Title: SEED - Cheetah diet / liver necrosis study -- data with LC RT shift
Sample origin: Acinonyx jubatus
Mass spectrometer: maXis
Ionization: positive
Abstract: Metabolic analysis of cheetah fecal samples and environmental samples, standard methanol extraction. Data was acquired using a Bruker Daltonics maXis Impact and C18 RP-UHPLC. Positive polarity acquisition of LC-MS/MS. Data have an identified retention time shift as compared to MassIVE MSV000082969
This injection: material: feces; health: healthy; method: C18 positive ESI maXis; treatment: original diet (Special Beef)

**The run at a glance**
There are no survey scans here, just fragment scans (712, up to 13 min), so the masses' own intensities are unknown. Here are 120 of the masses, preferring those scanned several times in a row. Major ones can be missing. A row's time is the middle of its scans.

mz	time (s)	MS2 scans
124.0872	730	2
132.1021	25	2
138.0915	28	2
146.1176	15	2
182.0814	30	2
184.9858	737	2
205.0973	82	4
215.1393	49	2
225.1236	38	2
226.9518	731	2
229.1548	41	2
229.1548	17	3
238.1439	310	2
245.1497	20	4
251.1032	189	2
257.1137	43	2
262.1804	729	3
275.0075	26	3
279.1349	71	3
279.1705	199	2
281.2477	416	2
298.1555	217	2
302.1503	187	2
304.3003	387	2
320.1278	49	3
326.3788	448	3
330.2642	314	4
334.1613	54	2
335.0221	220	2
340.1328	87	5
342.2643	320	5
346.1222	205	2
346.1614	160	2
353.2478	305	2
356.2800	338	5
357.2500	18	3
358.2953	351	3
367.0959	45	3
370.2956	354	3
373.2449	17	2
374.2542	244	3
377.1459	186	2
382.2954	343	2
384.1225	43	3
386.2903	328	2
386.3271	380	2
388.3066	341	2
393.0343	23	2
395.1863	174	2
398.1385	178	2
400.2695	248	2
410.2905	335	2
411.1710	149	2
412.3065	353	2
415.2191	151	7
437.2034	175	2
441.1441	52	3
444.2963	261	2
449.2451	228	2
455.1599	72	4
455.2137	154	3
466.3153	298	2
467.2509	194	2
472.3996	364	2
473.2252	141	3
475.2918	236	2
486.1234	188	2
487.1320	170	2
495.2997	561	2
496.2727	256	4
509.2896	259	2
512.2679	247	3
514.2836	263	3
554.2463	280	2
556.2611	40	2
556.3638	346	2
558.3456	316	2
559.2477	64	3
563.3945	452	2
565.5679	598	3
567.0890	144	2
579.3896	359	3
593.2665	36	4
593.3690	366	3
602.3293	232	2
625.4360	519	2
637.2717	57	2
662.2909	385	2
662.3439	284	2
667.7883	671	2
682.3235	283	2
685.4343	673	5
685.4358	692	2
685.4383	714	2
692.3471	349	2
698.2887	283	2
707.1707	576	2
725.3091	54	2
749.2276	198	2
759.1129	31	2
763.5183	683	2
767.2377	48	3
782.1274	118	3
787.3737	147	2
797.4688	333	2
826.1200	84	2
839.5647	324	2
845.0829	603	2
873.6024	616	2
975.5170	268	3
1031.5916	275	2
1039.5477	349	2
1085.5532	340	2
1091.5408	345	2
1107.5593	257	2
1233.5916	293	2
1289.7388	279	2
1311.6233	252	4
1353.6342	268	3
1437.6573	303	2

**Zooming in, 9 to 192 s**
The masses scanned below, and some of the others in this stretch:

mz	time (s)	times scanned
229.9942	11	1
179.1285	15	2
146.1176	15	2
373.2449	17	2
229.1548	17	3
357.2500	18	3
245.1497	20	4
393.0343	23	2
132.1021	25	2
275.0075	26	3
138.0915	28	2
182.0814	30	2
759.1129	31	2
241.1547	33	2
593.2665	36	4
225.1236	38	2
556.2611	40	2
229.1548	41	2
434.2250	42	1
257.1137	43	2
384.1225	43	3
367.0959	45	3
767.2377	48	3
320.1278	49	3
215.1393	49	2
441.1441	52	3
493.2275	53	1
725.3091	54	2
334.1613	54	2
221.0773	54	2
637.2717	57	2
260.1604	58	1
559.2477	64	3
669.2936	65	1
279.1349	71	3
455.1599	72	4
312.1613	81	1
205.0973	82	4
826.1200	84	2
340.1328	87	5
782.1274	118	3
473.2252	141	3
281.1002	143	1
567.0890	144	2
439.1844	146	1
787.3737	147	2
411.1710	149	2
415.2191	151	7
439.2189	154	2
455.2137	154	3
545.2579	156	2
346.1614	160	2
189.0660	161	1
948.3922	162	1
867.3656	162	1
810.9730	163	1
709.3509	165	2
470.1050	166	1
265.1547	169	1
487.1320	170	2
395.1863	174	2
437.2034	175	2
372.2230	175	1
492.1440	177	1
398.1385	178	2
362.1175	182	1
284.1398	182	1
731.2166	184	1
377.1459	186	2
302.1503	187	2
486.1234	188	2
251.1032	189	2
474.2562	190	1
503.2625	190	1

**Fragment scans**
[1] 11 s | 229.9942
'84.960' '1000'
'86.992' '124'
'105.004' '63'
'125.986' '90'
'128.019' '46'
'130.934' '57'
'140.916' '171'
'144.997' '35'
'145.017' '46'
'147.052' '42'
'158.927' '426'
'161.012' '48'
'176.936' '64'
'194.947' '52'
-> Likely inorganic or metal-containing ion.

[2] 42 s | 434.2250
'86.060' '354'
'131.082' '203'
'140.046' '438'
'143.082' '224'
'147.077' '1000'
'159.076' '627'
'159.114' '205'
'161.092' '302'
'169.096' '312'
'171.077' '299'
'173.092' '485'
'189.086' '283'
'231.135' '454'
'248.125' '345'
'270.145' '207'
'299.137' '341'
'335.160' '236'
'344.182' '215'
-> Ion C17H32N5O8+, likely [M+H]+ of C17H31N5O8; structure open.
Peak assignments:
  344.182 C15H26N3O6+ (C2H6N2O2 lost)
  335.160 C15H21N5O4+•
  270.145 C12H20N3O4+
  248.125 C9H18N3O5+
  231.135 C10H19N2O4+
  189.086 C7H13N2O4+
  173.092 C7H13N2O3+
  171.077 C7H11N2O3+
  169.096 C6H11N5O+•
  161.092 C6H13N2O3+
  159.114 C7H15N2O2+
  159.076 C6H11N2O3+
  147.077 C5H11N2O3+
  143.082 C6H11N2O2+
  140.046 C5H6N3O2+
  131.082 C5H11N2O2+
  86.060 C4H8NO+

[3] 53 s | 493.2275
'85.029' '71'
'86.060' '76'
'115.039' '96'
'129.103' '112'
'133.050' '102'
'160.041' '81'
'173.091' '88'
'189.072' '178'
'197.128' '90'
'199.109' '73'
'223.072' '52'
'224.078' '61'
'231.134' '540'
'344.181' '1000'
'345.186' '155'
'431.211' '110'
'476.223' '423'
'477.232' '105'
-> By mass alone: 133.050 C5H9O4+, 129.103 C6H13N2O+, 115.039 C5H7O3+, 86.060 C4H8NO+, 85.029 C4H5O2+. No formula scored well. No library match.

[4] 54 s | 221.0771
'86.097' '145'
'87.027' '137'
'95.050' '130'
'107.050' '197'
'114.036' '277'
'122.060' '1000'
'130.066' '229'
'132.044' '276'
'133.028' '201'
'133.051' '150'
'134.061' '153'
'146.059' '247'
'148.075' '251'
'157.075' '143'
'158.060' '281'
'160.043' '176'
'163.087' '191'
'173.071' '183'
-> By mass alone: 133.051 C6H5N4+. No formula scored well. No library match.

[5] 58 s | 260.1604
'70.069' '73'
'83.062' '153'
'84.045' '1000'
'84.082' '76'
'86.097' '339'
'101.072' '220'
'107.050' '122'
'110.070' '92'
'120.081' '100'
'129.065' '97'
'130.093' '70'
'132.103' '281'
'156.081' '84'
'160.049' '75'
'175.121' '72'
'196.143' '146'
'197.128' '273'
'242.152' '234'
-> Tentatively Gln-Leu, CC(C)CC(NC(=O)C(N)CCC(N)=O)C(=O)O or a related isomer (C11H21N3O4, [M+H]+). Likely class: Carboxylic acids and derivatives.
Peak assignments:
  197.128 C10H17N2O2+ (CH5NO2 lost)
  132.103 C6H14NO2+
  120.081 C8H10N+
  107.050 C7H7O+
  101.072 C4H9N2O+
  86.097 C5H12N+
  84.082 C5H10N+
  84.045 C4H6NO+

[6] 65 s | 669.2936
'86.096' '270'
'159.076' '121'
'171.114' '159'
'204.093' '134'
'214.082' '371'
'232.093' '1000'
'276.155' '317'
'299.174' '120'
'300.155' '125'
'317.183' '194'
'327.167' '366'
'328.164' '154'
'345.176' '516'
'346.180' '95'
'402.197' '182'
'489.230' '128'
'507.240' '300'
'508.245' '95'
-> Neutral losses: C6H12O6 to 489.230. By mass alone: 171.114 C8H15N2O2+, 86.096 C5H12N+. Possible markers: 86.096 (leucine or isoleucine immonium). No formula scored well. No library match.

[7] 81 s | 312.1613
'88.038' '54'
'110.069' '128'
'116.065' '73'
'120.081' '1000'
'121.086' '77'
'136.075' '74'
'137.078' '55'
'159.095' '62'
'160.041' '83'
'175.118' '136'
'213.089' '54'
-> By mass alone: 136.075 C8H10NO+, 120.081 C8H10N+. Possible markers: 120.081 (phenylalanine immonium). No formula scored well. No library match.

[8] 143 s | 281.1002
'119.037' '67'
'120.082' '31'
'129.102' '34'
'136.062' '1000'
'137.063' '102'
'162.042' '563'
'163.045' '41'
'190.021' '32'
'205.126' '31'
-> Ion C10H13N6O4+, likely [M+H]+ of C10H12N6O4; structure open.
Chance of each structure for C10H12N6O4 [M+H]+:
  38% 3-hydroxy-2-(7H-purin-6-ylcarbamoylamino)butanoic acid, CC(O)C(NC(=O)Nc1ncnc2nc[nH]c12)C(=O)O
  62% none of these
Peak assignments:
  162.042 C8H6N2O2+•

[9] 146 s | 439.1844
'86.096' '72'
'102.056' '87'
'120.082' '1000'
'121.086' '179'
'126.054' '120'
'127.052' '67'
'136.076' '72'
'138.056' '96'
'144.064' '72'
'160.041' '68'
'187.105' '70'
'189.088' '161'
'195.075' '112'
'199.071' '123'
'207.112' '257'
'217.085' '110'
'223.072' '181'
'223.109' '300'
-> Ion C19H27N4O8+, likely [M+H]+ of C19H26N4O8; structure open. Likely class: Polypeptides.
Chance of each structure for C19H26N4O8 [M+H]+:
  22% NC(CCC(=O)O)C(=O)NC(CO)C(=O)NC(Cc1ccccc1)C(=O)NCC(=O)O (in silico)
  78% none of these
Peak assignments:
  223.109 C11H15N2O3+
  223.072 C10H11N2O4+
  217.085 C11H11N3O2+•
  199.071 C8H11N2O4+
  189.088 C7H13N2O4+
  138.056 C7H8NO2+
  136.076 C8H10NO+
  126.054 C4H6N4O+•
  120.082 C8H10N+
  102.056 C4H8NO2+
  86.096 C5H12N+

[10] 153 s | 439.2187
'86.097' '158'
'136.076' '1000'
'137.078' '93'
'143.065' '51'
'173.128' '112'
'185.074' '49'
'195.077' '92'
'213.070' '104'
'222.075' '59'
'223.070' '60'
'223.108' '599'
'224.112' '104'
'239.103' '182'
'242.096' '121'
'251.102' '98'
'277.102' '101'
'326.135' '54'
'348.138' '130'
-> Ion C20H31N4O7+, likely [M+H]+ of C20H30N4O7; structure open. Likely class: Polypeptides.
Chance of each structure for C20H30N4O7 [M+H]+:
  11% CC(C)CC(N)C(=O)NC(CO)C(=O)NC(Cc1ccc(O)cc1)C(=O)NCC(=O)O (in silico)
  6% CCC(C)C(N)C(=O)NC(CO)C(=O)NC(Cc1ccc(O)cc1)C(=O)NCC(=O)O (in silico)
  83% none of these
Peak assignments:
  326.135 C14H20N3O6+
  251.102 C12H15N2O4+
  239.103 C11H15N2O4+
  223.108 C11H15N2O3+
  213.070 C17H9+
  195.077 C9H11N2O3+
  173.128 C8H17N2O2+
  136.076 C8H10NO+
  86.097 C5H12N+

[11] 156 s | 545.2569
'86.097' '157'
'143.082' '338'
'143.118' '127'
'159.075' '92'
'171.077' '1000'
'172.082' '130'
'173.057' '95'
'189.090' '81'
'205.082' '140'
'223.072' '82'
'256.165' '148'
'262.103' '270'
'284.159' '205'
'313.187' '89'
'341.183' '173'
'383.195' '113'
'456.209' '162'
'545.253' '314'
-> Ion C22H37N6O10+, likely [M+H]+ of C22H36N6O10; structure open. Likely class: Polypeptides.
Peak assignments:
  545.253 C22H37N6O10+ (precursor)
  456.209 C19H30N5O8+ (C3H7NO2 lost)
  341.183 C15H25N4O5+
  284.159 C11H20N6O3+•
  262.103 C9H16N3O6+
  256.165 C12H22N3O3+
  205.082 C7H13N2O5+
  171.077 C7H11N2O3+
  143.118 C7H15N2O+
  143.082 C6H11N2O2+
  86.097 C5H12N+

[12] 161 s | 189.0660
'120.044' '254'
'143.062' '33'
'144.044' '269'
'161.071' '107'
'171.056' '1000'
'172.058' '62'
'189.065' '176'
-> Ion formula C10H9N2O2+; adduct and structure open.
Peak assignments:
  189.065 C10H9N2O2+ (precursor)
  171.056 C10H7N2O+ (H2O lost)
  161.071 C9H9N2O+ (CO lost)
  144.044 C9H6NO+ (CH3NO lost)
  120.044 C7H6NO+ (C3H3NO lost)

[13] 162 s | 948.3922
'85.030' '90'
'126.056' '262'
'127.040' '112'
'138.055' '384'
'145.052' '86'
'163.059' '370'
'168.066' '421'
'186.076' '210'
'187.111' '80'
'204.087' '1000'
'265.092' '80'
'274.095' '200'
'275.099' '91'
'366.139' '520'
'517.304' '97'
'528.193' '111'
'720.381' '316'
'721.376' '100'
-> By mass alone: 168.066 C8H10NO3+, 126.056 C6H8NO2+. No formula scored well. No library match.

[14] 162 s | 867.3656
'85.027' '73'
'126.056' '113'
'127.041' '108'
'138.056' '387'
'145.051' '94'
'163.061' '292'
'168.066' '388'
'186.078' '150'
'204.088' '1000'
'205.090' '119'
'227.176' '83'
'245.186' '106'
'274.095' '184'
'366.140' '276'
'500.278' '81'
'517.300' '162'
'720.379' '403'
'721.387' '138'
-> By mass alone: 168.066 C8H10NO3+, 145.051 C7H5N4+. No formula scored well. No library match.

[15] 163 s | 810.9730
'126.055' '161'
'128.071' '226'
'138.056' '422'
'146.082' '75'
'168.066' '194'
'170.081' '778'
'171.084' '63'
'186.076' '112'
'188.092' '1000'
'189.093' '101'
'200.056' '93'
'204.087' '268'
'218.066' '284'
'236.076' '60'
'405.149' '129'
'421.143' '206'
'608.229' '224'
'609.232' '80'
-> By mass alone: 170.081 C8H12NO3+, 168.066 C8H10NO3+, 138.056 C7H8NO2+, 128.071 C6H10NO2+, 126.055 C6H8NO2+. No formula scored well. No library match.

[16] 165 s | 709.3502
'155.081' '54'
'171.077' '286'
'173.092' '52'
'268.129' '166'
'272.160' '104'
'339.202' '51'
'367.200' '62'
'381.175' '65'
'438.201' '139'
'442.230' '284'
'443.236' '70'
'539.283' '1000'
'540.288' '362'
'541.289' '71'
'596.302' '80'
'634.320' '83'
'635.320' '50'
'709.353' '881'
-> Tentative composition C31H49N8O11+.
Peak assignments:
  709.353 C31H49N8O11+ (precursor)
  634.320 C29H44N7O9+ (C2H5NO2 lost)
  539.283 C24H39N6O8+
  367.200 C18H23N8O+
  339.202 C15H31O8+
  272.160 C12H22N3O4+
  268.129 C12H18N3O4+
  173.092 C7H13N2O3+
  171.077 C7H11N2O3+

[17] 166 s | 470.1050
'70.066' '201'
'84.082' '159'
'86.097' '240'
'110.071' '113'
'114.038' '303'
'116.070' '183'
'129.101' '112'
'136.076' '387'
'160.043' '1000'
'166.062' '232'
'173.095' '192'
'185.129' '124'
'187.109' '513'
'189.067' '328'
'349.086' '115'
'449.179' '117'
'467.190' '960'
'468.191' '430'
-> Tentative composition C19H24N3O7S2+.
Chance of each structure for C19H23N3O7S2 [M+H]+:
  23% CCC1C(=O)N2C(C(=O)O)=C(SCC(=O)NC3C(=O)N4C3SC(C)(C)C4C(=O)O)CC12
  77% none of these
Peak assignments:
  349.086 C16H17N2O5S+
  189.067 C10H9N2O2+
  187.109 C8H15N2O3+
  185.129 C9H17N2O2+
  173.095 C10H11N3+•
  166.062 C7H8N3O2+
  160.043 C6H10NO2S+
  136.076 C8H10NO+
  116.070 C5H10NO2+
  114.038 C5H8NS+
  110.071 C5H8N3+
  86.097 C5H12N+

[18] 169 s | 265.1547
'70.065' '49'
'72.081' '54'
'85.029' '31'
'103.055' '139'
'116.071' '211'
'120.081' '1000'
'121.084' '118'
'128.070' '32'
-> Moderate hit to Phenylalanylvaline, CC(C)C(NC(=O)C(N)Cc1ccccc1)C(=O)O; C14H20N2O3 as [M+H]+. The formula is firmer than the structure. Belongs to Organic acids and derivatives / Carboxylic acids and derivatives.
Peak assignments:
  120.081 C8H10N+
  103.055 C8H7+
  72.081 C4H10N+
  70.065 C4H8N+

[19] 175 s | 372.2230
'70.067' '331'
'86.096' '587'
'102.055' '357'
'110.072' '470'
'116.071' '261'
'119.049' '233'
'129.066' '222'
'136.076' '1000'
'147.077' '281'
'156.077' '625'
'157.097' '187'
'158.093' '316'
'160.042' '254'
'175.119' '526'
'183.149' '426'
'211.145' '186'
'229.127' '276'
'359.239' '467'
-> By mass alone: 158.093 C6H12N3O2+, 157.097 C7H13N2O2+, 156.077 C6H10N3O2+, 136.076 C8H10NO+, 129.066 C5H9N2O2+, 119.049 C8H7O+, 116.071 C5H10NO2+, 110.072 C5H8N3+, 102.055 C4H8NO2+, 86.096 C5H12N+. Possible markers: 136.076 (tyrosine immonium), 110.072 (histidine immonium), 86.096 (leucine or isoleucine immonium). No formula scored well. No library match.

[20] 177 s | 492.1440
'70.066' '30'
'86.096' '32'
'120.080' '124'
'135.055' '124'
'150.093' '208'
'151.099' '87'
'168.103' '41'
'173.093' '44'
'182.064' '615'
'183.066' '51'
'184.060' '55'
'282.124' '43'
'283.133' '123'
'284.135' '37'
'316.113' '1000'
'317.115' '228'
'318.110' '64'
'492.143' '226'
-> Tentative composition C22H26N3O8S+.
Chance of each structure for C22H25N3O8S [M+H]+:
  17% COc1c(C)cnc(CSc2nc3ccc(OC4OC(C(=O)O)C(O)C(O)C4O)cc3[nH]2)c1C (in silico)
  83% none of these
Peak assignments:
  492.143 C22H26N3O8S+ (precursor)
  316.113 C16H18N3O2S+
  282.124 C16H16N3O2+
  184.060 C8H10NO4+
  182.064 C9H12NOS+
  173.093 C7H13N2O3+
  168.103 C9H14NO2+
  135.055 C7H7N2O+
  120.080 C8H10N+

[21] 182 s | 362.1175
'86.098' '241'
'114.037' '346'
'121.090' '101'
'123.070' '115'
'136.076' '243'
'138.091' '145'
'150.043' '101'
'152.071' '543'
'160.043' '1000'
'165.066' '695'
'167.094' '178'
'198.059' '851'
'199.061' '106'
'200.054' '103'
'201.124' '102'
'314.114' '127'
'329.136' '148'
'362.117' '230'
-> Ion C17H20N3O4S+, likely [M+H]+ of C17H19N3O4S; structure open.
Peak assignments:
  362.117 C17H20N3O4S+ (precursor)
  314.114 C16H16N3O4+ (CH4S lost)
  200.054 C12H10NS+
  198.059 C9H12NO2S+
  167.094 C9H13NO2+•
  165.066 C8H9N2O2+
  160.043 C6H10NO2S+
  152.071 C8H10NO2+
  150.043 C7H6N2O2+•
  138.091 C8H12NO+
  136.076 C8H10NO+
  121.090 C8H11N+•
  114.037 C5H8NS+

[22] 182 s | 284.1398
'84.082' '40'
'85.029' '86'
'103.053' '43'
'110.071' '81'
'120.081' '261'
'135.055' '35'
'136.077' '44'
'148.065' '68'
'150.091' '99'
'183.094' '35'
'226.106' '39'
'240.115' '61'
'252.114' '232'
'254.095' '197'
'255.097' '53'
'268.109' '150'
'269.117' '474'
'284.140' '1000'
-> Ion C16H18N3O2+, likely [M+H]+ of C16H17N3O2; structure open.
Chance of each structure for C16H17N3O2 [M+H]+:
  20% COc1c(C)cnc(Cc2nc3ccc(O)cc3[nH]2)c1C (in silico)
  6% COc1ccc2nc(Cc3[nH]cc(C)c(=O)c3C)[nH]c2c1
  74% none of these
Peak assignments:
  284.140 C16H18N3O2+ (precursor)
  269.117 C15H15N3O2+•
  268.109 C15H14N3O2+ (CH4 lost)
  252.114 C15H14N3O+ (CH4O lost)
  150.091 C9H12NO+
  136.077 C8H10NO+
  135.055 C7H7N2O+
  120.081 C8H10N+
  110.071 C5H8N3+
  85.029 C4H5O2+
  84.082 C5H10N+

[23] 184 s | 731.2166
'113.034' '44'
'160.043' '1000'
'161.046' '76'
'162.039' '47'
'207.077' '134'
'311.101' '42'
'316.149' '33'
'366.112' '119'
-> Ion formula C32H39N6O10S2+; adduct and structure open. Likely class: Peptidomimetics.
Peak assignments:
  207.077 C10H11N2O3+
  162.039 C5H8NO5+
  160.043 C6H10NO2S+
  113.034 C4H5N2O2+

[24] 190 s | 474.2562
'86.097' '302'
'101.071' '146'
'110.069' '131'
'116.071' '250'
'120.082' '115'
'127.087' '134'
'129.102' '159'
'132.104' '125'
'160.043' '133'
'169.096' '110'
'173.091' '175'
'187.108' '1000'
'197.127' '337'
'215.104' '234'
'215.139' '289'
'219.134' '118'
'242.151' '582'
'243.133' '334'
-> Ion C20H36N5O8+, likely [M+H]+ of C20H35N5O8; structure open.
Peak assignments:
  243.133 C9H17N5O3+•
  242.151 C11H20N3O3+
  219.134 C9H19N2O4+
  215.139 C10H19N2O3+
  215.104 C9H15N2O4+
  197.127 C8H15N5O+•
  187.108 C8H15N2O3+
  169.096 C6H11N5O+•
  129.102 C6H13N2O+
  127.087 C6H11N2O+
  116.071 C5H10NO2+
  101.071 C4H9N2O+
  86.097 C5H12N+

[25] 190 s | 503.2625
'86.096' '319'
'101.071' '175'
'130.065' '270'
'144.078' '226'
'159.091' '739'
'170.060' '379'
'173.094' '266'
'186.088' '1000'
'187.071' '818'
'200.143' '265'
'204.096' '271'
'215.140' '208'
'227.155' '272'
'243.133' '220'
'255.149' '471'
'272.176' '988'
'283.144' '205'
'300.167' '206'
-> Ion C24H35N6O6+, likely [M+H]+ of C24H34N6O6; structure open. Likely class: Polypeptides.
Chance of each structure for C24H34N6O6 [M+H]+:
  14% CC(C)CC(NC(=O)C(N)Cc1c[nH]c2ccccc12)C(=O)NC(CCC(N)=O)C(=O)NCC(=O)O (in silico)
  5% CCC(C)C(NC(=O)C(N)Cc1c[nH]c2ccccc12)C(=O)NC(CCC(N)=O)C(=O)NCC(=O)O (in silico)
  81% none of these
Peak assignments:
  300.167 C12H22N5O4+
  283.144 C17H19N2O2+
  272.176 C16H22N3O+
  255.149 C14H17N5+•
  243.133 C9H17N5O3+•
  227.155 C15H19N2+
  215.140 C10H19N2O3+
  200.143 C14H18N+
  187.071 C7H11N2O4+
  186.088 C7H12N3O3+
  170.060 C11H8NO+
  130.065 C9H8N+
  101.071 C4H9N2O+
  86.096 C5H12N+

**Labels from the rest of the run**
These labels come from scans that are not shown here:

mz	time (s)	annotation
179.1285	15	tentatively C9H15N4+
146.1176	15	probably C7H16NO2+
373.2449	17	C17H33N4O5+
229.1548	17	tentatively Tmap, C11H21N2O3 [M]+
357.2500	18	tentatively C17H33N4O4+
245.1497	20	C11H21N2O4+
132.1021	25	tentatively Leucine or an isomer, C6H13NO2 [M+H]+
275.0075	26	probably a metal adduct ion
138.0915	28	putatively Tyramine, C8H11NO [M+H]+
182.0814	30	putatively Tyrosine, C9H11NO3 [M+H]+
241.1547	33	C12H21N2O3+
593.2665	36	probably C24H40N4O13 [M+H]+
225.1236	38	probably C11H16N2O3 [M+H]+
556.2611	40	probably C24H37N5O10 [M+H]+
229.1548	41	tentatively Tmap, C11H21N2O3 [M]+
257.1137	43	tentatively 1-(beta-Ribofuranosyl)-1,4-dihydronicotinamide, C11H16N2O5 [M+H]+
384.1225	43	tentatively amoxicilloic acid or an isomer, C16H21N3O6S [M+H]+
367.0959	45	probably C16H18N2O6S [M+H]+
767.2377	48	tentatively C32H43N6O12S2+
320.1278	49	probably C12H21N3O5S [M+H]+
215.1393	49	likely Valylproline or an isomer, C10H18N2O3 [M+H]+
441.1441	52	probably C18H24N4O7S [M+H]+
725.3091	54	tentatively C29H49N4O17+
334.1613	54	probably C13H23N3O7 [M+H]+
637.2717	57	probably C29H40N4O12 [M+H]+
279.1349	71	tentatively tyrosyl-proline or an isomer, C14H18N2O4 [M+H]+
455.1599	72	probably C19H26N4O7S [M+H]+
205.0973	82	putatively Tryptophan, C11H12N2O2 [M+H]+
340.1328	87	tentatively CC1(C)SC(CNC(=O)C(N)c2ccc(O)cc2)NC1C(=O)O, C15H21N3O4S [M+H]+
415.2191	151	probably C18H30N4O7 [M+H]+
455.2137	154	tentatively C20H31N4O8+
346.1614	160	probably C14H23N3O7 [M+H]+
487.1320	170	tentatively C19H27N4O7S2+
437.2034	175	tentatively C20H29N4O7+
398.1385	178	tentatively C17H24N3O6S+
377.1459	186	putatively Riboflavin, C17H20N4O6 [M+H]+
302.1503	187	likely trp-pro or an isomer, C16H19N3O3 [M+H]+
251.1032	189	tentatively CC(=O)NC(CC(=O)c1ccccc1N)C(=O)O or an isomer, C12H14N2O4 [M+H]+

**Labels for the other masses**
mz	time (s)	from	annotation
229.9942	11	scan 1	probably an inorganic or metal-containing ion
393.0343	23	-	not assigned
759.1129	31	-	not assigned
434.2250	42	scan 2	probably C17H31N5O8 [M+H]+
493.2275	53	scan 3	not assigned
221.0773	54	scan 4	not assigned
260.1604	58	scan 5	tentatively Gln-Leu or an isomer, C11H21N3O4 [M+H]+
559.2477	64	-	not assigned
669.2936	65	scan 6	not assigned
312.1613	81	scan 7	not assigned
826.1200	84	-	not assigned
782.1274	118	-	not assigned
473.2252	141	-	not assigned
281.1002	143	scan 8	probably C10H12N6O4 [M+H]+
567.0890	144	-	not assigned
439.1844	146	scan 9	probably C19H26N4O8 [M+H]+
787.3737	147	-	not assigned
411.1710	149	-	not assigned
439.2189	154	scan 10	probably C20H30N4O7 [M+H]+
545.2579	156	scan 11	probably C22H36N6O10 [M+H]+
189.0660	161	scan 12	C10H9N2O2+
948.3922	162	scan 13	not assigned
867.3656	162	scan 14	not assigned
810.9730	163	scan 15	not assigned
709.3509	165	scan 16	tentatively C31H49N8O11+
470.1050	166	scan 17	tentatively C19H24N3O7S2+
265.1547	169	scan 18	tentatively Phenylalanylvaline or an isomer, C14H20N2O3 [M+H]+
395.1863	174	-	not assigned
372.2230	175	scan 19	not assigned
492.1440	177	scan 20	tentatively C22H26N3O8S+
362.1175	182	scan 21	probably C17H19N3O4S [M+H]+
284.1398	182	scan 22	probably C16H17N3O2 [M+H]+
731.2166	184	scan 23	C32H39N6O10S2+
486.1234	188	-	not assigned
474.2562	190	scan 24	probably C20H35N5O8 [M+H]+
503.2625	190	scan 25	probably C24H34N6O6 [M+H]+